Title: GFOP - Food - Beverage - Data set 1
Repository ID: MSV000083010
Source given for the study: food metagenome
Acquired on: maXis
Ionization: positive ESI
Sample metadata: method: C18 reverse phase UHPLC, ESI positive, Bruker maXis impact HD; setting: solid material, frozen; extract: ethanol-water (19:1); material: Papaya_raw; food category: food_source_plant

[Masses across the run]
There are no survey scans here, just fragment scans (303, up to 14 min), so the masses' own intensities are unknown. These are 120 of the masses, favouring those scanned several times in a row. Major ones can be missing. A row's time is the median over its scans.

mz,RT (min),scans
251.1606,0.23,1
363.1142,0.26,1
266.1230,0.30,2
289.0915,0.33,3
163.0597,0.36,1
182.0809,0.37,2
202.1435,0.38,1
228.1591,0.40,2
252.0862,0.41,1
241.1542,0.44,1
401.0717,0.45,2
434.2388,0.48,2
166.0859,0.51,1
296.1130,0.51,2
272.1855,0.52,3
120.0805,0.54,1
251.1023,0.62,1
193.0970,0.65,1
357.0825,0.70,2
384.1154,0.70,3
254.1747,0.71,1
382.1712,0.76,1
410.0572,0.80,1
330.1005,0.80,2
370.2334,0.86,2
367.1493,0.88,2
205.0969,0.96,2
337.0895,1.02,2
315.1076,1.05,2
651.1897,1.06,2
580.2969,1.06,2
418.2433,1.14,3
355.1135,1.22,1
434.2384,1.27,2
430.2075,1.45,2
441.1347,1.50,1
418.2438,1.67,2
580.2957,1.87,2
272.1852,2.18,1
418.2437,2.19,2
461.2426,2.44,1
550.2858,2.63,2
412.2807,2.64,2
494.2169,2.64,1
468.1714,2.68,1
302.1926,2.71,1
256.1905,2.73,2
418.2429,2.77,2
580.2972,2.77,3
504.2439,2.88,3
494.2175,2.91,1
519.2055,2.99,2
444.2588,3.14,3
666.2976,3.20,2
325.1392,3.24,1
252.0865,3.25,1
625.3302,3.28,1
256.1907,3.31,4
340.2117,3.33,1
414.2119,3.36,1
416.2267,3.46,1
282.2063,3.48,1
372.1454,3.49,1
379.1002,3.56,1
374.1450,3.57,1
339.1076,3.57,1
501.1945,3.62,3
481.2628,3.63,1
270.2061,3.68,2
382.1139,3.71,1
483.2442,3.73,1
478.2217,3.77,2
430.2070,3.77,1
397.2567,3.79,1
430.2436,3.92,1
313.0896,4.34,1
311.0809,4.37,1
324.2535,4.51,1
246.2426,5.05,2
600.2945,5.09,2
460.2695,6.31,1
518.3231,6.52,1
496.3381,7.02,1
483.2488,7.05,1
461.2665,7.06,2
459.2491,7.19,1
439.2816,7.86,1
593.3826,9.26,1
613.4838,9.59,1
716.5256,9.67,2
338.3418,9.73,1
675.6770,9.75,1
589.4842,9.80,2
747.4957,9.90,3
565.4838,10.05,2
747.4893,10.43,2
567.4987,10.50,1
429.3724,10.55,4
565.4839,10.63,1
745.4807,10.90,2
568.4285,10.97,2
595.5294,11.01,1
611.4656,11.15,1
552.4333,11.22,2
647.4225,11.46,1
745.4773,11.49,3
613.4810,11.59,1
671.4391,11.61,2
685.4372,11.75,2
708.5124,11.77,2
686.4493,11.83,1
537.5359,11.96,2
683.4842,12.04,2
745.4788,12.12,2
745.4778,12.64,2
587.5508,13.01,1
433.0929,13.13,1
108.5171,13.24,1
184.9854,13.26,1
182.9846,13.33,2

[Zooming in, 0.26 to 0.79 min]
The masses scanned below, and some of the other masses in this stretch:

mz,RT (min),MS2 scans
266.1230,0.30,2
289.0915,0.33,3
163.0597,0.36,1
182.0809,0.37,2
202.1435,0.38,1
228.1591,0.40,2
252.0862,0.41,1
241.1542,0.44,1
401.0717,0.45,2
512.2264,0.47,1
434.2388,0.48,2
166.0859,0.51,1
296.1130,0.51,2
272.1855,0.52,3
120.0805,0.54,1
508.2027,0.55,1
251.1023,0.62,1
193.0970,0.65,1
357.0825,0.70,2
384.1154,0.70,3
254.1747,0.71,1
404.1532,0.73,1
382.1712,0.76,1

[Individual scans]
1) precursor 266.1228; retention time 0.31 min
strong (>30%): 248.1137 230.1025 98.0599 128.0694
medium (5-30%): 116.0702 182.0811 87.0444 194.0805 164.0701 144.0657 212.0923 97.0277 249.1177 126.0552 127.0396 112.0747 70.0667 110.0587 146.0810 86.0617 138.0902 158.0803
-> Ion C10H20NO7+, likely [M+H]+ of C10H19NO7; structure open. Confidence 0.97. Class: Carboxylic acids and derivatives.
Fragment ions:
87.0444: C4H7O2+
97.0277: C5H5O2+
98.0599: C5H8NO+
112.0747: C6H10NO+
116.0702: C5H10NO2+
126.0552: C6H8NO2+
127.0396: C6H7O3+
128.0694: C6H10NO2+
138.0902: C8H12NO+
144.0657: C6H10NO3+
146.0810: C6H12NO3+
158.0803: C7H12NO3+
164.0701: C9H10NO2+
182.0811: C9H12NO3+
194.0805: C10H12NO3+
212.0923: C10H14NO4+ loss of 3 H2O
230.1025: C10H16NO5+ loss of 2 H2O
248.1137: C10H18NO6+ loss of H2O
Chance of each structure for C10H19NO7 [M+H]+:
0.30 1-[(3-carboxypropyl)amino]-1-deoxy-fructofuranose, O=C(O)CCCNCC1(O)OC(CO)C(O)C1O
0.09 O=C(O)CCCNCC1(O)OCC(O)C(O)C1O
0.06 O=C(O)CCCNC1C(O)OC(CO)C(O)C1O
0.04 O=C(O)CCCNCC(=O)C(O)C(O)C(O)CO
0.03 O=C(O)CCCNCC1OC(O)(CO)C(O)C1O
0.48 none of these

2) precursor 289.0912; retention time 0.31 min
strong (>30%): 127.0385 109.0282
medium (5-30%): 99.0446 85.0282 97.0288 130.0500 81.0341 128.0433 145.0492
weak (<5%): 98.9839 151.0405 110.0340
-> Composition C12H17O8+; not identified further. Confidence 1.00.
Fragment ions:
81.0341: C5H5O+
85.0282: C4H5O2+
97.0288: C5H5O2+
99.0446: C5H7O2+
109.0282: C6H5O2+
127.0385: C6H7O3+
145.0492: C6H9O4+

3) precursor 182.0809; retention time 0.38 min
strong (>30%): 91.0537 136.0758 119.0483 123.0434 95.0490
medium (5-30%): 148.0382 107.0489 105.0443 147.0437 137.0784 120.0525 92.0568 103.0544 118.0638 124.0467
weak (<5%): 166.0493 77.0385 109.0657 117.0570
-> Level 2: Tyrosine | C9H11NO3 | [M+H]+ | NC(Cc1ccc(O)cc1)C(=O)O.
Fragment ions:
77.0385: C6H5+ phenyl
91.0537: C7H7+ benzyl/tropylium
95.0490: C6H7O+ (piece *c1ccc(O)cc1)
103.0544: C8H7+ loss of CH5NO3
107.0489: C7H7O+ hydroxybenzyl
119.0483: C8H7O+ loss of CH5NO2
123.0434: C7H7O2+ loss of C2H5NO
136.0758: C8H10NO+ tyrosine immonium
147.0437: C9H7O2+ loss of H2O + NH3

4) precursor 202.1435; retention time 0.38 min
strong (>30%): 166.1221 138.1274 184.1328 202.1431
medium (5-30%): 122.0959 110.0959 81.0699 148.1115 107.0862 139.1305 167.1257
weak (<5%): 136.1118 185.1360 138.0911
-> Ion C10H20NO3+, likely [M+H]+ of C10H19NO3; structure open. Confidence 0.96.
Fragment ions:
81.0699: C6H9+
107.0862: C8H11+
110.0959: C7H12N+ loss of C3H8O3
122.0959: C8H12N+
136.1118: C9H14N+
138.0911: C8H12NO+
138.1274: C9H16N+ loss of CH2O2 + H2O
148.1115: C10H14N+ loss of 3 H2O
166.1221: C10H16NO+ loss of 2 H2O
184.1328: C10H18NO2+ loss of H2O
202.1431: C10H20NO3+ precursor

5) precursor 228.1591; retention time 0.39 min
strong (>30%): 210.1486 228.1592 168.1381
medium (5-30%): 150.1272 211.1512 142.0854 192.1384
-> Ion C12H22NO3+, likely [M+H]+ of C12H21NO3; structure open. Confidence 0.99.
Fragment ions:
142.0854: C7H12NO2+ loss of C5H10O
150.1272: C10H16N+ loss of C2H6O3
168.1381: C10H18NO+ loss of C2H4O2
192.1384: C12H18NO+ loss of 2 H2O
210.1486: C12H20NO2+ loss of H2O
228.1592: C12H22NO3+ precursor

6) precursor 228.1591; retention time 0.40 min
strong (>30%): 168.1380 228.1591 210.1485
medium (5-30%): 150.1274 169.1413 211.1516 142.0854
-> Ion C12H22NO3+, likely [M+H]+ of C12H21NO3; structure open. Confidence 0.99.
Fragment ions:
142.0854: C7H12NO2+ loss of C5H10O
150.1274: C10H16N+ loss of C2H6O3
168.1380: C10H18NO+ loss of C2H4O2
210.1485: C12H20NO2+ loss of H2O
228.1591: C12H22NO3+ precursor

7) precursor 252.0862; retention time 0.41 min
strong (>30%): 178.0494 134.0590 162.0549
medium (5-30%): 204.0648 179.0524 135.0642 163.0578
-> Ion C12H14NO5+, likely [M+H]+ of C12H13NO5; structure open. Confidence 0.83.
Fragment ions:
134.0590: C8H8NO+
162.0549: C9H8NO2+ loss of C3H6O3
178.0494: C9H8NO3+ loss of C3H6O2
204.0648: C11H10NO3+ loss of CH4O2

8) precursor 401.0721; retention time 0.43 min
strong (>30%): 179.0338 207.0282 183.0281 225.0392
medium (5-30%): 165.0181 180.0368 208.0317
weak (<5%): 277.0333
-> Ion formula probably C16H17O12+. Confidence 0.84.
Fragment ions:
165.0181: C8H5O4+
179.0338: C9H7O4+
183.0281: C8H7O5+
207.0282: C10H7O5+
225.0392: C10H9O6+
277.0333: C13H9O7+

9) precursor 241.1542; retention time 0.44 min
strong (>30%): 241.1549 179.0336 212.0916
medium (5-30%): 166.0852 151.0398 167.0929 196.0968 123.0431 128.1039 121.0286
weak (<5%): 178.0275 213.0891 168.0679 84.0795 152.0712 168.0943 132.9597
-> Composition C12H21N2O3+; not identified further. This scan alone may not settle the call.

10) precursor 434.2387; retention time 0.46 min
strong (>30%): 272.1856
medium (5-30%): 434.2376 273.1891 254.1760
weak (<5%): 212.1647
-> Ion C20H36NO9+, likely [M+H]+ of C20H35NO9; structure open. Confidence 0.84.
Fragment ions:
212.1647: C12H22NO2+
254.1760: C14H24NO3+
272.1856: C14H26NO4+
434.2376: C20H36NO9+ precursor

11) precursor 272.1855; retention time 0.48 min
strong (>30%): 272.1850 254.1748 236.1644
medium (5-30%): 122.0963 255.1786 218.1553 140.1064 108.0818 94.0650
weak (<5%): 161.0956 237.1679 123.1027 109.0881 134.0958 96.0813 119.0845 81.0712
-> Composition C14H26NO4+; not identified further. Confidence 0.98.
Fragment ions:
94.0650: C6H8N+
96.0813: C6H10N+
119.0845: C9H11+
122.0963: C8H12N+
134.0958: C9H12N+
140.1064: C8H14NO+
161.0956: C11H13O+
236.1644: C14H22NO2+ loss of 2 H2O
254.1748: C14H24NO3+ loss of H2O
272.1850: C14H26NO4+ precursor

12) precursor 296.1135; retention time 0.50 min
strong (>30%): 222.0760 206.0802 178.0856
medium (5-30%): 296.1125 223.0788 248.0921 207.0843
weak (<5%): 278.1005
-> Ion C14H18NO6+, likely [M+H]+ of C14H17NO6; structure open. Confidence 0.87.
Fragment ions:
178.0856: C10H12NO2+
206.0802: C11H12NO3+ loss of C3H6O3
222.0760: C11H12NO4+ loss of C3H6O2
248.0921: C13H14NO4+ loss of CH4O2
278.1005: C14H16NO5+ loss of H2O
296.1125: C14H18NO6+ precursor

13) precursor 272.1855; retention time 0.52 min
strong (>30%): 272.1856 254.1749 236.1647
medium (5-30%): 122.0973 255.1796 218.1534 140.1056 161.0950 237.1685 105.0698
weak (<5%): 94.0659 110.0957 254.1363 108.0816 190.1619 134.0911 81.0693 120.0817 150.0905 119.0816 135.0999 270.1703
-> Ion C14H26NO4+, likely [M+H]+ of C14H25NO4; structure open. Confidence 0.90.
Fragment ions:
81.0693: C6H9+
94.0659: C6H8N+
105.0698: C8H9+
110.0957: C7H12N+
161.0950: C11H13O+
218.1534: C14H20NO+ loss of 3 H2O
236.1647: C14H22NO2+ loss of 2 H2O
254.1749: C14H24NO3+ loss of H2O
272.1856: C14H26NO4+ precursor

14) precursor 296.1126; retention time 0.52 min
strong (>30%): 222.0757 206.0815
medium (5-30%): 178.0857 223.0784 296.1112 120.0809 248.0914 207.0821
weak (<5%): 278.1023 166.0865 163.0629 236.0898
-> Ion C14H18NO6+, likely [M+H]+ of C14H17NO6; structure open. Confidence 0.87.
Fragment ions:
120.0809: C8H10N+
166.0865: C9H12NO2+
178.0857: C10H12NO2+
206.0815: C11H12NO3+ loss of C3H6O3
222.0757: C11H12NO4+ loss of C3H6O2
236.0898: C12H14NO4+ loss of C2H4O2
248.0914: C13H14NO4+ loss of CH4O2
278.1023: C14H16NO5+ loss of H2O
296.1112: C14H18NO6+ precursor

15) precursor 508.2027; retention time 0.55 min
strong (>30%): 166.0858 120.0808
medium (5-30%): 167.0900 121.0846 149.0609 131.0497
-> Ion formula probably C21H34NO13+. Another ion of the same compound would help confirm this. Confidence 0.70.
Fragment ions:
120.0808: C8H10N+
131.0497: C9H7O+
166.0858: C9H12NO2+

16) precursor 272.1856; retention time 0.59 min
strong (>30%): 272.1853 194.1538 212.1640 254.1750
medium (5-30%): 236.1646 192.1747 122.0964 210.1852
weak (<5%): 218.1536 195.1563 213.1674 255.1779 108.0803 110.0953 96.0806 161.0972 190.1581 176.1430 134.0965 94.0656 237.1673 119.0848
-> Ion C14H26NO4+, likely [M+H]+ of C14H25NO4; structure open. Confidence 0.93.
Fragment ions:
94.0656: C6H8N+
96.0806: C6H10N+
108.0803: C7H10N+
110.0953: C7H12N+
119.0848: C9H11+
122.0964: C8H12N+
134.0965: C9H12N+
176.1430: C12H18N+
190.1581: C13H20N+
192.1747: C13H22N+ loss of CH4O4
194.1538: C12H20NO+ loss of C2H6O3
210.1852: C13H24NO+ loss of CH2O3
212.1640: C12H22NO2+ loss of C2H4O2
218.1536: C14H20NO+ loss of 3 H2O
236.1646: C14H22NO2+ loss of 2 H2O
254.1750: C14H24NO3+ loss of H2O
272.1853: C14H26NO4+ precursor

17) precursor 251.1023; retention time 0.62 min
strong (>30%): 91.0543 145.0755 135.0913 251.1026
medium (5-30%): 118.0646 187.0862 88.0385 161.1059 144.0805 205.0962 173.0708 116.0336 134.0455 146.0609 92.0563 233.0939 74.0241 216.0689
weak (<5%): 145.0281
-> Ion C12H15N2O4+, likely [M+H]+ of C12H14N2O4; structure open. Confidence 0.99. Class: Carboxylic acids and derivatives.
Fragment ions:
74.0241: C2H4NO2+
88.0385: C3H6NO2+
91.0543: C7H7+
116.0336: C4H6NO3+
118.0646: C8H8N+
134.0455: C4H8NO4+
135.0913: C8H11N2+
144.0805: C10H10N+
145.0281: C9H5O2+
145.0755: C9H9N2+
161.1059: C10H13N2+ loss of C2H2O4
173.0708: C10H9N2O+ loss of C2H6O3
187.0862: C11H11N2O+ loss of CH2O2 + H2O
205.0962: C11H13N2O2+ loss of CH2O2
251.1026: C12H15N2O4+ precursor
Chance of each structure for C12H14N2O4 [M+H]+:
0.23 NC(Cc1ccccc1)=NC(CC(=O)O)C(=O)O (in silico)
0.77 none of these

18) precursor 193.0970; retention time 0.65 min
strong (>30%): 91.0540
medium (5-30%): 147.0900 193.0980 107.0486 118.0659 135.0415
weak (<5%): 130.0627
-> Ion C10H13N2O2+, likely [M+H]+ of C10H12N2O2; structure open. Confidence 0.94.
Fragment ions:
91.0540: C7H7+
107.0486: C7H7O+ loss of C3H6N2O
193.0980: C10H13N2O2+ precursor

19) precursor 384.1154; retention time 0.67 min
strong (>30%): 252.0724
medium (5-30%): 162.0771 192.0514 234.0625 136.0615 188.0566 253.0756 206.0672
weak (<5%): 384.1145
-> C14H17N5O8, seen as [M+H]+. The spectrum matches S-N6-succinyladenosine, O=C(O)CC(Nc1ncnc2c1ncn2C1OC(CO)C(O)C1O)C(=O)O (MSI level 2). Belongs to Nucleosides, nucleotides, and analogues > Purine nucleosides.
Fragment ions:
136.0615: C5H6N5+ protonated adenine
162.0771: C7H8N5+
188.0566: C8H6N5O+
192.0514: C7H6N5O2+
206.0672: C8H8N5O2+
234.0625: C9H8N5O3+
252.0724: C9H10N5O4+ (piece *n1cnc2c(NC(CC(=O)O)C(=O)O)ncnc21)
384.1145: C14H18N5O8+ precursor

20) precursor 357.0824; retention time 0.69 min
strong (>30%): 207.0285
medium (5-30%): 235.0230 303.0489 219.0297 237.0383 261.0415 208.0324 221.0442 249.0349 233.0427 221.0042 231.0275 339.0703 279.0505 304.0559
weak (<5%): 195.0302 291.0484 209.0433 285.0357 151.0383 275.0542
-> Ion C15H17O10+, likely [M+H]+ of C15H16O10; structure open. Confidence 0.98.
Fragment ions:
151.0383: C8H7O3+
207.0285: C10H7O5+
209.0433: C10H9O5+
219.0297: C11H7O5+
221.0442: C11H9O5+
231.0275: C12H7O5+
233.0427: C12H9O5+
235.0230: C11H7O6+
237.0383: C11H9O6+
275.0542: C14H11O6+
279.0505: C13H11O7+ loss of C2H6O3
291.0484: C14H11O7+
303.0489: C15H11O7+ loss of 3 H2O
339.0703: C15H15O9+ loss of H2O

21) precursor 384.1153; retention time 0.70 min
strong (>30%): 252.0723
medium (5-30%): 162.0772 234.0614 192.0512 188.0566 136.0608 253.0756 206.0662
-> Neutral formula C14H17N5O8 ([M+H]+); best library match S-N6-succinyladenosine, SMILES O=C(O)CC(Nc1ncnc2c1ncn2C1OC(CO)C(O)C1O)C(=O)O.
Fragment ions:
162.0772: C7H8N5+
188.0566: C8H6N5O+
192.0512: C7H6N5O2+
252.0723: C9H10N5O4+ (piece *n1cnc2c(NC(CC(=O)O)C(=O)O)ncnc21)

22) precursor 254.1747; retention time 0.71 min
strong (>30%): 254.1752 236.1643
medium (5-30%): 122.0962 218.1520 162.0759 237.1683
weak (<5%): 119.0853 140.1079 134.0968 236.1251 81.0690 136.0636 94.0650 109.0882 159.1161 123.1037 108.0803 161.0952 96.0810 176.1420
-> Composition C14H24NO3+; not identified further. Confidence 0.99.
Fragment ions:
81.0690: C6H9+
94.0650: C6H8N+
96.0810: C6H10N+
108.0803: C7H10N+
119.0853: C9H11+
122.0962: C8H12N+
134.0968: C9H12N+
159.1161: C12H15+
161.0952: C11H13O+
176.1420: C12H18N+ loss of C2H6O3
218.1520: C14H20NO+ loss of 2 H2O
236.1643: C14H22NO2+ loss of H2O
254.1752: C14H24NO3+ precursor

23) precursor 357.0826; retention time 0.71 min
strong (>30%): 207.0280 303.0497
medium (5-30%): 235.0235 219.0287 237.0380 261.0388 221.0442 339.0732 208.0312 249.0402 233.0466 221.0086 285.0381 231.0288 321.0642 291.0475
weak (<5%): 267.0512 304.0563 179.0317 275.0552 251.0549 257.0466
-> Ion C15H17O10+, likely [M+H]+ of C15H16O10; structure open. Confidence 0.99.
Fragment ions:
207.0280: C10H7O5+
219.0287: C11H7O5+
221.0442: C11H9O5+
231.0288: C12H7O5+
235.0235: C11H7O6+
237.0380: C11H9O6+
249.0402: C12H9O6+
251.0549: C12H11O6+
261.0388: C13H9O6+
275.0552: C14H11O6+
285.0381: C15H9O6+
291.0475: C14H11O7+
303.0497: C15H11O7+ loss of 3 H2O

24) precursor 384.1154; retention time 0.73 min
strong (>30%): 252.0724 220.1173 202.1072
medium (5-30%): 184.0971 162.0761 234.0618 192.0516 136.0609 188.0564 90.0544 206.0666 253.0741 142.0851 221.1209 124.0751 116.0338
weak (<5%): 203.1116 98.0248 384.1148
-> [M+H]+ of C14H17N5O8, probably S-N6-succinyladenosine, O=C(O)CC(Nc1ncnc2c1ncn2C1OC(CO)C(O)C1O)C(=O)O. Confidence 0.73.
Fragment ions:
90.0544: C3H8NO2+
116.0338: C4H6NO3+
124.0751: C7H10NO+
142.0851: C7H12NO2+
184.0971: C9H14NO3+
188.0564: C8H6N5O+
192.0516: C7H6N5O2+
252.0724: C9H10N5O4+ (piece *n1cnc2c(NC(CC(=O)O)C(=O)O)ncnc21)
384.1148: C14H18N5O8+ precursor
Chance of each structure for C14H17N5O8 [M+H]+:
0.73 S-N6-succinyladenosine, O=C(O)CC(Nc1ncnc2c1ncn2C1OC(CO)C(O)C1O)C(=O)O
0.27 none of these

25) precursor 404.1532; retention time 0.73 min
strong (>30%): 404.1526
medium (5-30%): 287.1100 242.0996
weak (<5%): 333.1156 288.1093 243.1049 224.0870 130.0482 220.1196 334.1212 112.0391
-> Ion C15H27NNaO10+, likely [M+Na]+ of C15H27NO10; structure open. Confidence 0.92.
Fragment ions:
112.0391: C5H6NO2+
130.0482: C3H9NNaO3+
242.0996: C9H17NNaO5+
404.1526: C15H27NNaO10+ precursor
Chance of each structure for C15H27NO10 [M+Na]+:
0.19 CC(C)(COC1OC(CO)C(O)C(O)C1O)C(O)C(=O)NCCC(=O)O
0.81 none of these

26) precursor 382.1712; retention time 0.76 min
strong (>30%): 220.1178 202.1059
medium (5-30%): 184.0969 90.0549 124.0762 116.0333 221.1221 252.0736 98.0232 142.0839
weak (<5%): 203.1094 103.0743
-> Appears at about the same time as scan 25, and together they fit one molecule, C15H27NO10, as [M+Na]+ there and [M+H]+ here. [M+H]+ of C15H27NO10; a weak lead is CC(C)(COC1OC(CO)C(O)C(O)C1O)C(O)C(=O)NCCC(=O)O or something close to it. Confidence 0.56.
Fragment ions:
90.0549: C3H8NO2+
98.0232: C4H4NO2+
103.0743: C5H11O2+
116.0333: C4H6NO3+
124.0762: C7H10NO+
184.0969: C9H14NO3+
202.1059: C9H16NO4+
220.1178: C9H18NO5+
Chance of each structure for C15H27NO10 [M+H]+:
0.24 CC(C)(COC1OC(CO)C(O)C(O)C1O)C(O)C(=O)NCCC(=O)O
0.76 none of these

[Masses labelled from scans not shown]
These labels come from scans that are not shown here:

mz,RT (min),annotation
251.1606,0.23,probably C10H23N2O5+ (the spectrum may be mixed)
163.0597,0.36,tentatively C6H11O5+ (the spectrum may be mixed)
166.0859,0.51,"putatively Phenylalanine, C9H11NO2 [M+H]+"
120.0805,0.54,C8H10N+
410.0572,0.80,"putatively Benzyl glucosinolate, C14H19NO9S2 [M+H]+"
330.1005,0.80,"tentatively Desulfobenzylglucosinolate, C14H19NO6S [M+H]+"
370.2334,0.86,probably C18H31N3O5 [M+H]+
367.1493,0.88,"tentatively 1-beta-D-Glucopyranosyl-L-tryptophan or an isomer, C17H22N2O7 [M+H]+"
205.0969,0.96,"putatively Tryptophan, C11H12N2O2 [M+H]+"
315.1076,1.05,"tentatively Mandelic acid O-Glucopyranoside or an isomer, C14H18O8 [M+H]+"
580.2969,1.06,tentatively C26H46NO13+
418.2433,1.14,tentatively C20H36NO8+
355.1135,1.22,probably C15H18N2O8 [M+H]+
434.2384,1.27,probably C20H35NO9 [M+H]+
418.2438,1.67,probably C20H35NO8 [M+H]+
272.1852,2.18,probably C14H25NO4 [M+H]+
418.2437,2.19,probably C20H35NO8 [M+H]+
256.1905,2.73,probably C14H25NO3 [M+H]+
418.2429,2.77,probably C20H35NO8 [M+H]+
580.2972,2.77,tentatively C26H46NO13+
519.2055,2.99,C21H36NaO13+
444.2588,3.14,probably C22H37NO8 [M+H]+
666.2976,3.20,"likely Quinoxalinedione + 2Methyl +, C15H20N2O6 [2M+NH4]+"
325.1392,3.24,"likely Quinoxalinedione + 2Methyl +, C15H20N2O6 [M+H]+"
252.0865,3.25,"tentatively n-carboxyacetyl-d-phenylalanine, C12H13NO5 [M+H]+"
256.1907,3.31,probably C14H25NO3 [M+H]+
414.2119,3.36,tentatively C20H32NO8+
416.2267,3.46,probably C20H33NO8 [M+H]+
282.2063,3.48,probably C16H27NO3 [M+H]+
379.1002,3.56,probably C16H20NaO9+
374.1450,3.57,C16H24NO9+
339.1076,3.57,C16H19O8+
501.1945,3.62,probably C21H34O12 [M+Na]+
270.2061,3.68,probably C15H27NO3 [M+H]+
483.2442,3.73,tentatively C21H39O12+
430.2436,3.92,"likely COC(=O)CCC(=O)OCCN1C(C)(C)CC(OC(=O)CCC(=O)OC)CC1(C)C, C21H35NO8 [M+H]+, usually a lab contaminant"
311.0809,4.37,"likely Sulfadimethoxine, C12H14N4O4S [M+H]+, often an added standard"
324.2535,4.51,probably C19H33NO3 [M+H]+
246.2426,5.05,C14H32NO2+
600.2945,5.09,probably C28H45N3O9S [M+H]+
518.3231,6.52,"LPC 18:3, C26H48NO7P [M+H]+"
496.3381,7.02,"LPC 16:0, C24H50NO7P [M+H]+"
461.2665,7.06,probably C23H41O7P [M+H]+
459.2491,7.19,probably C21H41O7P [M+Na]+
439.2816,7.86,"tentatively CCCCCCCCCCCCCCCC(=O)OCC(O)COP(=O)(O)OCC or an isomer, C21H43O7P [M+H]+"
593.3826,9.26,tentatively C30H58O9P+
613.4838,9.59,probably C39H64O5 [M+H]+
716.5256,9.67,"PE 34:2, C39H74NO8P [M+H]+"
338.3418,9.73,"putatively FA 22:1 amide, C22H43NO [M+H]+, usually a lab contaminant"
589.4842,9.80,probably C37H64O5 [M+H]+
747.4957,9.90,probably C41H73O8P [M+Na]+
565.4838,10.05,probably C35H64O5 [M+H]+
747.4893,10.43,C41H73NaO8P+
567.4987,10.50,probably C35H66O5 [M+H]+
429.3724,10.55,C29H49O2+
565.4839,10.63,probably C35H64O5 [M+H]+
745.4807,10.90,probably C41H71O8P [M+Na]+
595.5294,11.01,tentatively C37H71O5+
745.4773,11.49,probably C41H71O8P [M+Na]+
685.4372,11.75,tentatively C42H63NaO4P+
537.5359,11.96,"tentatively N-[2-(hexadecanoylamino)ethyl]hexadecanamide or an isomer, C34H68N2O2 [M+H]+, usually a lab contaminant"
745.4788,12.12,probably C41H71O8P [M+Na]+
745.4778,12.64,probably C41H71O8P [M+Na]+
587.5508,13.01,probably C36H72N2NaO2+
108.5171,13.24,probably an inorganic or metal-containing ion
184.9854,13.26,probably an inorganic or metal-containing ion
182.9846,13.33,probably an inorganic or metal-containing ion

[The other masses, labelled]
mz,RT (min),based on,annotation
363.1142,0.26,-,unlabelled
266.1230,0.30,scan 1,probably C10H19NO7 [M+H]+
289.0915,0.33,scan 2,C12H17O8+
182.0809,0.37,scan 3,"putatively Tyrosine, C9H11NO3 [M+H]+"
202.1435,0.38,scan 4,probably C10H19NO3 [M+H]+
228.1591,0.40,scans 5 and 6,probably C12H21NO3 [M+H]+
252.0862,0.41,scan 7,probably C12H13NO5 [M+H]+
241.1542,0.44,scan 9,probably C12H21N2O3+
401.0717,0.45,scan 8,tentatively C16H17O12+
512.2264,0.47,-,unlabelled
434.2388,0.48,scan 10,probably C20H35NO9 [M+H]+
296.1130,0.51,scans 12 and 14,probably C14H17NO6 [M+H]+
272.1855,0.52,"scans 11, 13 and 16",probably C14H25NO4 [M+H]+
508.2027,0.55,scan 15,tentatively C21H34NO13+
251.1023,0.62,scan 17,probably C12H14N2O4 [M+H]+
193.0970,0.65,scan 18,probably C10H12N2O2 [M+H]+
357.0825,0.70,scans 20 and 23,probably C15H16O10 [M+H]+
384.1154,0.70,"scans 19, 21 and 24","putatively S-N6-succinyladenosine, C14H17N5O8 [M+H]+"
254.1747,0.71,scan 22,C14H24NO3+
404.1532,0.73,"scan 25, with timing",probably [M+Na]+ of the molecule that gives 382.1712 (C15H27NO10)
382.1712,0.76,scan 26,"tentatively CC(C)(COC1OC(CO)C(O)C(O)C1O)C(O)C(=O)NCCC(=O)O or an isomer, C15H27NO10 [M+H]+"
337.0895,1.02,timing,probably [M+Na]+ of the molecule that gives 315.1076 (tentatively Mandelic acid O-Glucopyranoside or an isomer)
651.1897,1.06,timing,probably [2M+Na]+ of the molecule that gives 315.1076 (tentatively Mandelic acid O-Glucopyranoside or an isomer)
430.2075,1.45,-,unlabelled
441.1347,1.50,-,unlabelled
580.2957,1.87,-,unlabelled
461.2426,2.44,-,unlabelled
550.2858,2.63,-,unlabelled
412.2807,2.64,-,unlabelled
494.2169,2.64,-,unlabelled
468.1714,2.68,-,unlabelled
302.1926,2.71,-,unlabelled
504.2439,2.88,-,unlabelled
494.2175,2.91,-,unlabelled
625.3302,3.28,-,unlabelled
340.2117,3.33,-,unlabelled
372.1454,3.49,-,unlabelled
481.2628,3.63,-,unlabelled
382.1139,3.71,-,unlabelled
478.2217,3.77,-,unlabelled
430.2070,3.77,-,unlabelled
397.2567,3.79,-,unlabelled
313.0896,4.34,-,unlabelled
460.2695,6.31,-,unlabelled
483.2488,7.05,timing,probably [M+Na]+ of the molecule that gives 461.2665 (C23H41O7P)
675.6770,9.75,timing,"probably [2M+H]+ of the molecule that gives 338.3418 (putatively FA 22:1 amide), usually a lab contaminant"
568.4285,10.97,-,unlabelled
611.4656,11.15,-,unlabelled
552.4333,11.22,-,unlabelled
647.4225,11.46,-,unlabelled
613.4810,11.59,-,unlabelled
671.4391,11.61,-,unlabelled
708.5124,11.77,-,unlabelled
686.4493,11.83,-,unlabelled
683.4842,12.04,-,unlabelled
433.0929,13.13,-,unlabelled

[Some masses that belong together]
- At 0.76 min, 2 masses probably come from one molecule, tentatively CC(C)(COC1OC(CO)C(O)C(O)C1O)C(O)C(=O)NCCC(=O)O or an isomer (C15H27NO10): 382.1712 [M+H]+ and 404.1532 [M+Na]+.
- At 1.05 min, 3 masses probably come from one molecule, tentatively Mandelic acid O-Glucopyranoside or an isomer (C14H18O8): 315.1076 [M+H]+, 337.0895 [M+Na]+ and 651.1897 [2M+Na]+.
- At 7.06 min, 2 masses probably come from one molecule, C23H41O7P: 461.2665 [M+H]+ and 483.2488 [M+Na]+.
- At 9.73 min, 2 masses probably come from one molecule, putatively FA 22:1 amide (C22H43NO), usually a lab contaminant: 338.3418 [M+H]+ and 675.6770 [2M+H]+.